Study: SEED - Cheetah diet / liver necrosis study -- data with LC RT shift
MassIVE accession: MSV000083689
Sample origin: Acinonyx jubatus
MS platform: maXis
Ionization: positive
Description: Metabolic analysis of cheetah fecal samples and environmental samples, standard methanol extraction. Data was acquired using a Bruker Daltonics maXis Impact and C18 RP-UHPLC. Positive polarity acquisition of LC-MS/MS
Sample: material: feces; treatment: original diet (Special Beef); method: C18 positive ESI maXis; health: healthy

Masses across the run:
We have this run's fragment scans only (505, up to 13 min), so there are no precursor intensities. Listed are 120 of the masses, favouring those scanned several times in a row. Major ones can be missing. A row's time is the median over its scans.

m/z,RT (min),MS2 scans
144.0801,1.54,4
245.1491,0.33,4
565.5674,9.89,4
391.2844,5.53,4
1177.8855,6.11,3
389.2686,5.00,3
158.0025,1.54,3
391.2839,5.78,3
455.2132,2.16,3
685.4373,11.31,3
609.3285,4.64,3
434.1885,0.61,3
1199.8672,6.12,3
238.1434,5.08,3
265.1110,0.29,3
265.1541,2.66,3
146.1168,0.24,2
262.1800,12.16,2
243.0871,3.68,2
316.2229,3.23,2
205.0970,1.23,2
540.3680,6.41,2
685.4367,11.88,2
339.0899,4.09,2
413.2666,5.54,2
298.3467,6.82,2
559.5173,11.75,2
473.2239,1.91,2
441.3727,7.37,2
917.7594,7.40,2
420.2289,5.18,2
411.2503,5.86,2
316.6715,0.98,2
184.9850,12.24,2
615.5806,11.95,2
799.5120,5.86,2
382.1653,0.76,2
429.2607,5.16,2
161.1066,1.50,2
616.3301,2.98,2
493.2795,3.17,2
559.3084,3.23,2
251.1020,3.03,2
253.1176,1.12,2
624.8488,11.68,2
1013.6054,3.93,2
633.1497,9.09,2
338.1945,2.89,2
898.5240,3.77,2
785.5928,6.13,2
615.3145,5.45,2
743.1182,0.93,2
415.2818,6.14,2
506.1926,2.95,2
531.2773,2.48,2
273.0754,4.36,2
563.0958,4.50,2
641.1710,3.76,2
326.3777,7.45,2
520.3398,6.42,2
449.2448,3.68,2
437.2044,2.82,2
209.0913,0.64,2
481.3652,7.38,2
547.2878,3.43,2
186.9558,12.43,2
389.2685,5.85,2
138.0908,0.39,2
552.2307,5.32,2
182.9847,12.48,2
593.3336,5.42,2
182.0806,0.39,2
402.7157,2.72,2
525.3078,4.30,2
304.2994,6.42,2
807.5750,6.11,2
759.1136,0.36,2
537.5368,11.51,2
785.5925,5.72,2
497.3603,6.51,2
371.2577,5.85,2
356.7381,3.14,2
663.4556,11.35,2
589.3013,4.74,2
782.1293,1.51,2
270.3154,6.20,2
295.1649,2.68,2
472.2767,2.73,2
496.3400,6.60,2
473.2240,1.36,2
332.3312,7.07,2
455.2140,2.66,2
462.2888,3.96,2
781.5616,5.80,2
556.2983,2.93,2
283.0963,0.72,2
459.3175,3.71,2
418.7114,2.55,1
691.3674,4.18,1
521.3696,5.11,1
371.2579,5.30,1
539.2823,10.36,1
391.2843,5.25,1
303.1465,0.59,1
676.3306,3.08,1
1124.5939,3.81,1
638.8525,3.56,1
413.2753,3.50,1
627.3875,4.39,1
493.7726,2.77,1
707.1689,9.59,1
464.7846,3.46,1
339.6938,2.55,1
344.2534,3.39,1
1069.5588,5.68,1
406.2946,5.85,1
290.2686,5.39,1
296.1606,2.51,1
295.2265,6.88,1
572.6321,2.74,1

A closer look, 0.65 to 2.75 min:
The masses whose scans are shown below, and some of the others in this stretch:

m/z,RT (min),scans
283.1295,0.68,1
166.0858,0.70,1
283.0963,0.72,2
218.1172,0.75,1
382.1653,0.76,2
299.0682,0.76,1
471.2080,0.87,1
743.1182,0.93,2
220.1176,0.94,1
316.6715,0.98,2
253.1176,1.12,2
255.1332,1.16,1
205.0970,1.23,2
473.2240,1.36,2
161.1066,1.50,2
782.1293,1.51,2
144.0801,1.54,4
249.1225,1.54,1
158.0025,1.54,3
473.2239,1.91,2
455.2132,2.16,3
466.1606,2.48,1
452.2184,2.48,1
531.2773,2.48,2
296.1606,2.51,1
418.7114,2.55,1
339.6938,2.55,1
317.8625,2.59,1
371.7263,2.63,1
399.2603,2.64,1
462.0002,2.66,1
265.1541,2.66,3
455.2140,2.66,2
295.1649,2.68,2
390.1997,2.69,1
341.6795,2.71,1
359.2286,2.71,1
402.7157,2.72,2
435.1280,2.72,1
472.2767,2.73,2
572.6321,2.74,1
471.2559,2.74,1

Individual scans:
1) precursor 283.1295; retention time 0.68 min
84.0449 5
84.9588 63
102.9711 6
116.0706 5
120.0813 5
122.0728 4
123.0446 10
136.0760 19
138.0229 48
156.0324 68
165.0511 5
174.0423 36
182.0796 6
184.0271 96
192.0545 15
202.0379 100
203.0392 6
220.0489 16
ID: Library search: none. Ranked ion formulas (unconfirmed): C11H24O6P+, score 0.12.

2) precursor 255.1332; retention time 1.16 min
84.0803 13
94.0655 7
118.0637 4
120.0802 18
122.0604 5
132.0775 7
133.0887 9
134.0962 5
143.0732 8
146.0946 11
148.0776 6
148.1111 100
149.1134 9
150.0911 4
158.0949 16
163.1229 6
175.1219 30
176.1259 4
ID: Likely formula C12H18N2O4 ([M+H]+, ion C12H19N2O4+).
Peaks:
  175.1219 C11H15N2+ (loss of CH4O4)
  163.1229 C10H15N2+ (loss of C2H4O4)
  158.0949 C11H12N+
  148.1111 C10H14N+
  134.0962 C9H12N+
  122.0604 C7H8NO+
  120.0802 C8H10N+
  94.0655 C6H8N+
  84.0803 C5H10N+

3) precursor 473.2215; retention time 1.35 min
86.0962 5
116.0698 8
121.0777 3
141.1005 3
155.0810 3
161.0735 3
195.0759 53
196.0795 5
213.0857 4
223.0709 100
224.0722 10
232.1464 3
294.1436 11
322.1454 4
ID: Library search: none. No formula scored well. Fragments with one fitting formula: 116.0698 C5H10NO2+, 86.0962 C5H12N+.

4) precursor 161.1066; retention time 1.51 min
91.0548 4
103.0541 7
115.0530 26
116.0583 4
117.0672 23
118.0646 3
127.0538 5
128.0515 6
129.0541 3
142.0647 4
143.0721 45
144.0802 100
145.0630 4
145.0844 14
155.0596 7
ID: [M+H]+ of C10H12N2, probably Tryptamine, NCCc1c[nH]c2ccccc12.
Candidates for C10H12N2 [M+H]+, with the chance of each:
  Tryptamine, NCCc1c[nH]c2ccccc12 (0.83)
  other (0.17)
Peaks:
  144.0802 C10H10N+ (loss of NH3)
  143.0721 C10H9N+•
  115.0530 C9H7+ (loss of CH6N2)
  103.0541 C8H7+ (loss of C2H6N2)
  91.0548 C7H7+ (loss of C3H6N2)

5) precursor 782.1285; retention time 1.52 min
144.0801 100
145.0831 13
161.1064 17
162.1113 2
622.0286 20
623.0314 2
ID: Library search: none. No formula scored well. Fragments with one fitting formula: 161.1064 C10H13N2+, 144.0801 C10H10N+.

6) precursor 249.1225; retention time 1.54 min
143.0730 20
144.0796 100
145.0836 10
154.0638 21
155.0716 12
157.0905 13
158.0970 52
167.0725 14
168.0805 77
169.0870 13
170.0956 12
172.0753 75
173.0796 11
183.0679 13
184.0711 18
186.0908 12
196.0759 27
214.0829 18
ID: Likely formula C13H16N2O3 ([M+H]+, ion C13H17N2O3+).
Candidates for C13H16N2O3 [M+H]+, with the chance of each:
  2-amino-3-[2-(2-hydroxyethyl)-1H-indol-3-yl]propanoic acid, NC(Cc1c(CCO)[nH]c2ccccc12)C(=O)O (0.26)
  NC(CC12COCC1Nc1ccccc12)C(=O)O (0.06)
  NC(CC12CCOC1Nc1ccccc12)C(=O)O (0.04)
  NC(CC12OCCC1Nc1ccccc12)C(=O)O (0.04)
  other (0.60)
Peaks:
  186.0908 C12H12NO+ (loss of CH5NO2)
  183.0679 C12H9NO+•
  172.0753 C11H10NO+ (loss of C2H7NO2)
  170.0956 C12H12N+ (loss of CH5NO3)
  169.0870 C12H11N+•
  168.0805 C12H10N+
  167.0725 C12H9N+•
  155.0716 C11H9N+•
  154.0638 C11H8N+
  144.0796 C10H10N+
  143.0730 C10H9N+•

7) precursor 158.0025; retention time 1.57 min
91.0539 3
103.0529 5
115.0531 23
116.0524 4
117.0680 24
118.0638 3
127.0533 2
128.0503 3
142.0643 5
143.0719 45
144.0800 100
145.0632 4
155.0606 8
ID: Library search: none. No formula scored well.

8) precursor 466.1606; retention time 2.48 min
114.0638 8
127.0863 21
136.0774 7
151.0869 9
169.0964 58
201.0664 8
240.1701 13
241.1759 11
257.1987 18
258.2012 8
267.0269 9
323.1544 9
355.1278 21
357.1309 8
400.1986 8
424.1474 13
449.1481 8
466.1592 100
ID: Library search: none. No formula scored well. Neutral losses: C2H2O to 424.1474. Fragments with one fitting formula: 169.0964 C8H13N2O2+, 127.0863 C6H11N2O+.

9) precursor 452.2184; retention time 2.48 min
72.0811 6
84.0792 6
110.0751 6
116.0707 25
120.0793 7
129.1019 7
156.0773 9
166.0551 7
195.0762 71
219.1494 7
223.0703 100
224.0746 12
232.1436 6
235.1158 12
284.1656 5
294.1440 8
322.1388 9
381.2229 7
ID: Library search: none. No formula scored well. Fragments with one fitting formula: 129.1019 C6H13N2O+, 116.0707 C5H10NO2+, 72.0811 C4H10N+.

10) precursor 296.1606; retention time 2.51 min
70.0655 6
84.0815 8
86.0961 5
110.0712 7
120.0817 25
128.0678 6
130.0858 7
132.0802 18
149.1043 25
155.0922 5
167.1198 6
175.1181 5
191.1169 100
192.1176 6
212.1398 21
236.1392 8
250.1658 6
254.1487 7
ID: Tentative composition C14H22N3O4+. Another ion of the same compound would help confirm this.
Peaks:
  254.1487 C12H20N3O3+ (loss of C2H2O)
  236.1392 C12H18N3O2+ (loss of C2H4O2)
  191.1169 C11H15N2O+
  132.0802 C9H10N+
  130.0858 C6H12NO2+
  110.0712 C5H8N3+
  86.0961 C5H12N+
  70.0655 C4H8N+

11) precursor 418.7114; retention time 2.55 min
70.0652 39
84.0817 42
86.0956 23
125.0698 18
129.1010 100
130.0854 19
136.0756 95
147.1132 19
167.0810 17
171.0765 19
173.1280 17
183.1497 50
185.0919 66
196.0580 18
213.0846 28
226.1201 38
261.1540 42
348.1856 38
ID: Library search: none. No formula scored well. Fragments with one fitting formula: 173.1280 C8H17N2O2+, 167.0810 C8H11N2O2+, 136.0756 C8H10NO+, 86.0956 C5H12N+, 70.0652 C4H8N+.

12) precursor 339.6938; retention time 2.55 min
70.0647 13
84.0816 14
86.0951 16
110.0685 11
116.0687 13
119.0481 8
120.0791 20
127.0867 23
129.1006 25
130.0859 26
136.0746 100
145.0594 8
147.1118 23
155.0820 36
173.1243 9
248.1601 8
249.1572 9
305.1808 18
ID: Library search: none. No formula scored well. Fragments with one fitting formula: 130.0859 C6H12NO2+, 127.0867 C6H11N2O+, 70.0647 C4H8N+.

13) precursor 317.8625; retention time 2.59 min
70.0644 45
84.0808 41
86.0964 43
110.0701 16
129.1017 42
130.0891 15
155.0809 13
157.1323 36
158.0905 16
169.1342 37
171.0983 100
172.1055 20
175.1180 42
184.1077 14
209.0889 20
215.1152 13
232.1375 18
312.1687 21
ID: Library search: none. No formula scored well. Fragments with one fitting formula: 86.0964 C5H12N+, 84.0808 C5H10N+, 70.0644 C4H8N+.

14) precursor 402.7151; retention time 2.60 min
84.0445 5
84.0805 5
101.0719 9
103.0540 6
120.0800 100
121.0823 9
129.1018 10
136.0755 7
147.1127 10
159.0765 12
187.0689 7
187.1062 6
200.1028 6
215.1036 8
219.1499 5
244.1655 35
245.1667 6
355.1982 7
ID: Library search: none. No formula scored well. Fragments with one fitting formula: 147.1127 C6H15N2O2+, 136.0755 C8H10NO+, 129.1018 C6H13N2O+, 120.0800 C8H10N+, 103.0540 C8H7+, 84.0805 C5H10N+.

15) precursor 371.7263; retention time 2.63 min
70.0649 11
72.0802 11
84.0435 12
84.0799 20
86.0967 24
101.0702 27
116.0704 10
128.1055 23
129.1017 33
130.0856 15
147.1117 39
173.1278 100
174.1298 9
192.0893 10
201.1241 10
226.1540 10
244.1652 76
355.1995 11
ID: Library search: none. No formula scored well. Fragments with one fitting formula: 147.1117 C6H15N2O2+, 130.0856 C6H12NO2+, 129.1017 C6H13N2O+, 116.0704 C5H10NO2+, 101.0702 C4H9N2O+, 86.0967 C5H12N+, 84.0799 C5H10N+, 84.0435 C4H6NO+, 72.0802 C4H10N+, 70.0649 C4H8N+.

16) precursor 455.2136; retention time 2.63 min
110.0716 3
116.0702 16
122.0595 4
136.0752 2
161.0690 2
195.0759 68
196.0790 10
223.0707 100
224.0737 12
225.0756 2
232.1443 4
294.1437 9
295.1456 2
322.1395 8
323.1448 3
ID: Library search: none. Ranked ion formulas (unconfirmed): C20H31N4O8+, score 0.10. Fragments with one fitting formula: 116.0702 C5H10NO2+.

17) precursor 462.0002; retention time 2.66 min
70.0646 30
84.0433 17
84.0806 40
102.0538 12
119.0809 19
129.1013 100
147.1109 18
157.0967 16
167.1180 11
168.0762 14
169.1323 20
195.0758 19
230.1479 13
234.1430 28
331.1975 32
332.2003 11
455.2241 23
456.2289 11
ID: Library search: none. No formula scored well. Fragments with one fitting formula: 168.0762 C7H10N3O2+, 167.1180 C9H15N2O+, 157.0967 C7H13N2O2+, 119.0809 C4H11N2O2+, 84.0806 C5H10N+, 70.0646 C4H8N+.

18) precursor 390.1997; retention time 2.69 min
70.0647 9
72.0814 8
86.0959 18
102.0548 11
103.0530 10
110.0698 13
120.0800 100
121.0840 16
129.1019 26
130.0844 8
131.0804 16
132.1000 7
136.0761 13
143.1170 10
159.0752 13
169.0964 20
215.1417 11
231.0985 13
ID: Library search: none. No formula scored well. Fragments with one fitting formula: 169.0964 C8H13N2O2+, 159.0752 C6H11N2O3+, 131.0804 C5H11N2O2+, 129.1019 C6H13N2O+, 120.0800 C8H10N+, 102.0548 C4H8NO2+, 86.0959 C5H12N+, 70.0647 C4H8N+.

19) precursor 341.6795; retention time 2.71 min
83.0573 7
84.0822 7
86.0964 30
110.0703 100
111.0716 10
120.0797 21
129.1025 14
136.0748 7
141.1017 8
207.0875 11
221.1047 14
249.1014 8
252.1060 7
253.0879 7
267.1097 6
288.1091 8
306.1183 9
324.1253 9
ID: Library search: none. No formula scored well. Fragments with one fitting formula: 141.1017 C7H13N2O+, 120.0797 C8H10N+, 110.0703 C5H8N3+, 86.0964 C5H12N+.

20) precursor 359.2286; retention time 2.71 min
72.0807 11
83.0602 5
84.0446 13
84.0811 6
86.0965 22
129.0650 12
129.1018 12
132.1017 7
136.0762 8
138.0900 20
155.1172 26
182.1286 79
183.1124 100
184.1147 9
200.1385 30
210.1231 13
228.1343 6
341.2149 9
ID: [M+H]+ of C16H30N4O5; a weak lead is Gln-Val-Leu, CC(C)CC(NC(=O)C(NC(=O)C(N)CCC(N)=O)C(C)C)C(=O)O or something close to it.
Candidates for C16H30N4O5 [M+H]+, with the chance of each:
  Gln-Val-Leu, CC(C)CC(NC(=O)C(NC(=O)C(N)CCC(N)=O)C(C)C)C(=O)O (0.37)
  Gln-Val-Ile, CCC(C)C(NC(=O)C(NC(=O)C(N)CCC(N)=O)C(C)C)C(=O)O (0.11)
  other (0.52)
Peaks:
  210.1231 C10H16N3O2+
  200.1385 C9H18N3O2+
  183.1124 C9H15N2O2+
  182.1286 C9H16N3O+
  155.1172 C8H15N2O+
  138.0900 C8H12NO+
  136.0762 C8H10NO+
  132.1017 C6H14NO2+
  129.1018 C6H13N2O+
  129.0650 C5H9N2O2+
  86.0965 C5H12N+
  84.0811 C5H10N+
  84.0446 C4H6NO+
  83.0602 C4H7N2+
  72.0807 C4H10N+

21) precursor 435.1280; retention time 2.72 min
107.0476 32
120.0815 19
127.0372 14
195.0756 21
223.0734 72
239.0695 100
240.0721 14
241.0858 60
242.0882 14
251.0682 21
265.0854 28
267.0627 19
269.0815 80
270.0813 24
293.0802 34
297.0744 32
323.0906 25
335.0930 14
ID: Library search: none. No formula scored well.

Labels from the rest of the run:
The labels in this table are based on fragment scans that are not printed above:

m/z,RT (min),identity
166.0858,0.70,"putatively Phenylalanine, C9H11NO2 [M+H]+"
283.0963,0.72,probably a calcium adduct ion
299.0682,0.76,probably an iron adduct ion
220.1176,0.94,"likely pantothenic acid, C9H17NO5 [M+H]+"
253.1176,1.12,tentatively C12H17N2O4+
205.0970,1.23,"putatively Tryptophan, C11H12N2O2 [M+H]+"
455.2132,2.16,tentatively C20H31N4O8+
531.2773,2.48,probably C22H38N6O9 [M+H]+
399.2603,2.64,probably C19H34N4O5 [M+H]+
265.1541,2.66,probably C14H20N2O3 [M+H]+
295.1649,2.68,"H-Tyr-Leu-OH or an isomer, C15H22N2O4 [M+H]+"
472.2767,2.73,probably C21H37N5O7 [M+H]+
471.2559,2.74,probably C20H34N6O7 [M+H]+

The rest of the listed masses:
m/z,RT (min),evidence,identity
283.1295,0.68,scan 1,not assigned
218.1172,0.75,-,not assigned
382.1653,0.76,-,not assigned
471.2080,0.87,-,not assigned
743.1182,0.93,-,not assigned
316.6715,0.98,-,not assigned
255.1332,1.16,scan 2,probably C12H18N2O4 [M+H]+
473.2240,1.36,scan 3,not assigned
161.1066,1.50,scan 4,"likely Tryptamine, C10H12N2 [M+H]+"
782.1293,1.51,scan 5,not assigned
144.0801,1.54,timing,probably [M+H-NH3]+ of the molecule that gives 161.1066 (likely Tryptamine)
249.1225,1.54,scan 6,probably C13H16N2O3 [M+H]+
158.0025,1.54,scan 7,not assigned
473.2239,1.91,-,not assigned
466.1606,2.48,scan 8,not assigned
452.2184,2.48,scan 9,not assigned
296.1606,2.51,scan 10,tentatively C14H22N3O4+
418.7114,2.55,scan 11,not assigned
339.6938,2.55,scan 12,not assigned
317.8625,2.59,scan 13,not assigned
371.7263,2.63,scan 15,not assigned
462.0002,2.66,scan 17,not assigned
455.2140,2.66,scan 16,not assigned
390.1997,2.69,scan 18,not assigned
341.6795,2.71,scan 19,not assigned
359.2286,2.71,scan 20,"tentatively Gln-Val-Leu or an isomer, C16H30N4O5 [M+H]+"
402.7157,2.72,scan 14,not assigned
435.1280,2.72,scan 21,not assigned
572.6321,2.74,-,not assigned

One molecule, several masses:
- At 1.50 min, 2 masses probably come from one molecule, likely Tryptamine (C10H12N2): 161.1066 [M+H]+ and 144.0801 [M+H-NH3]+.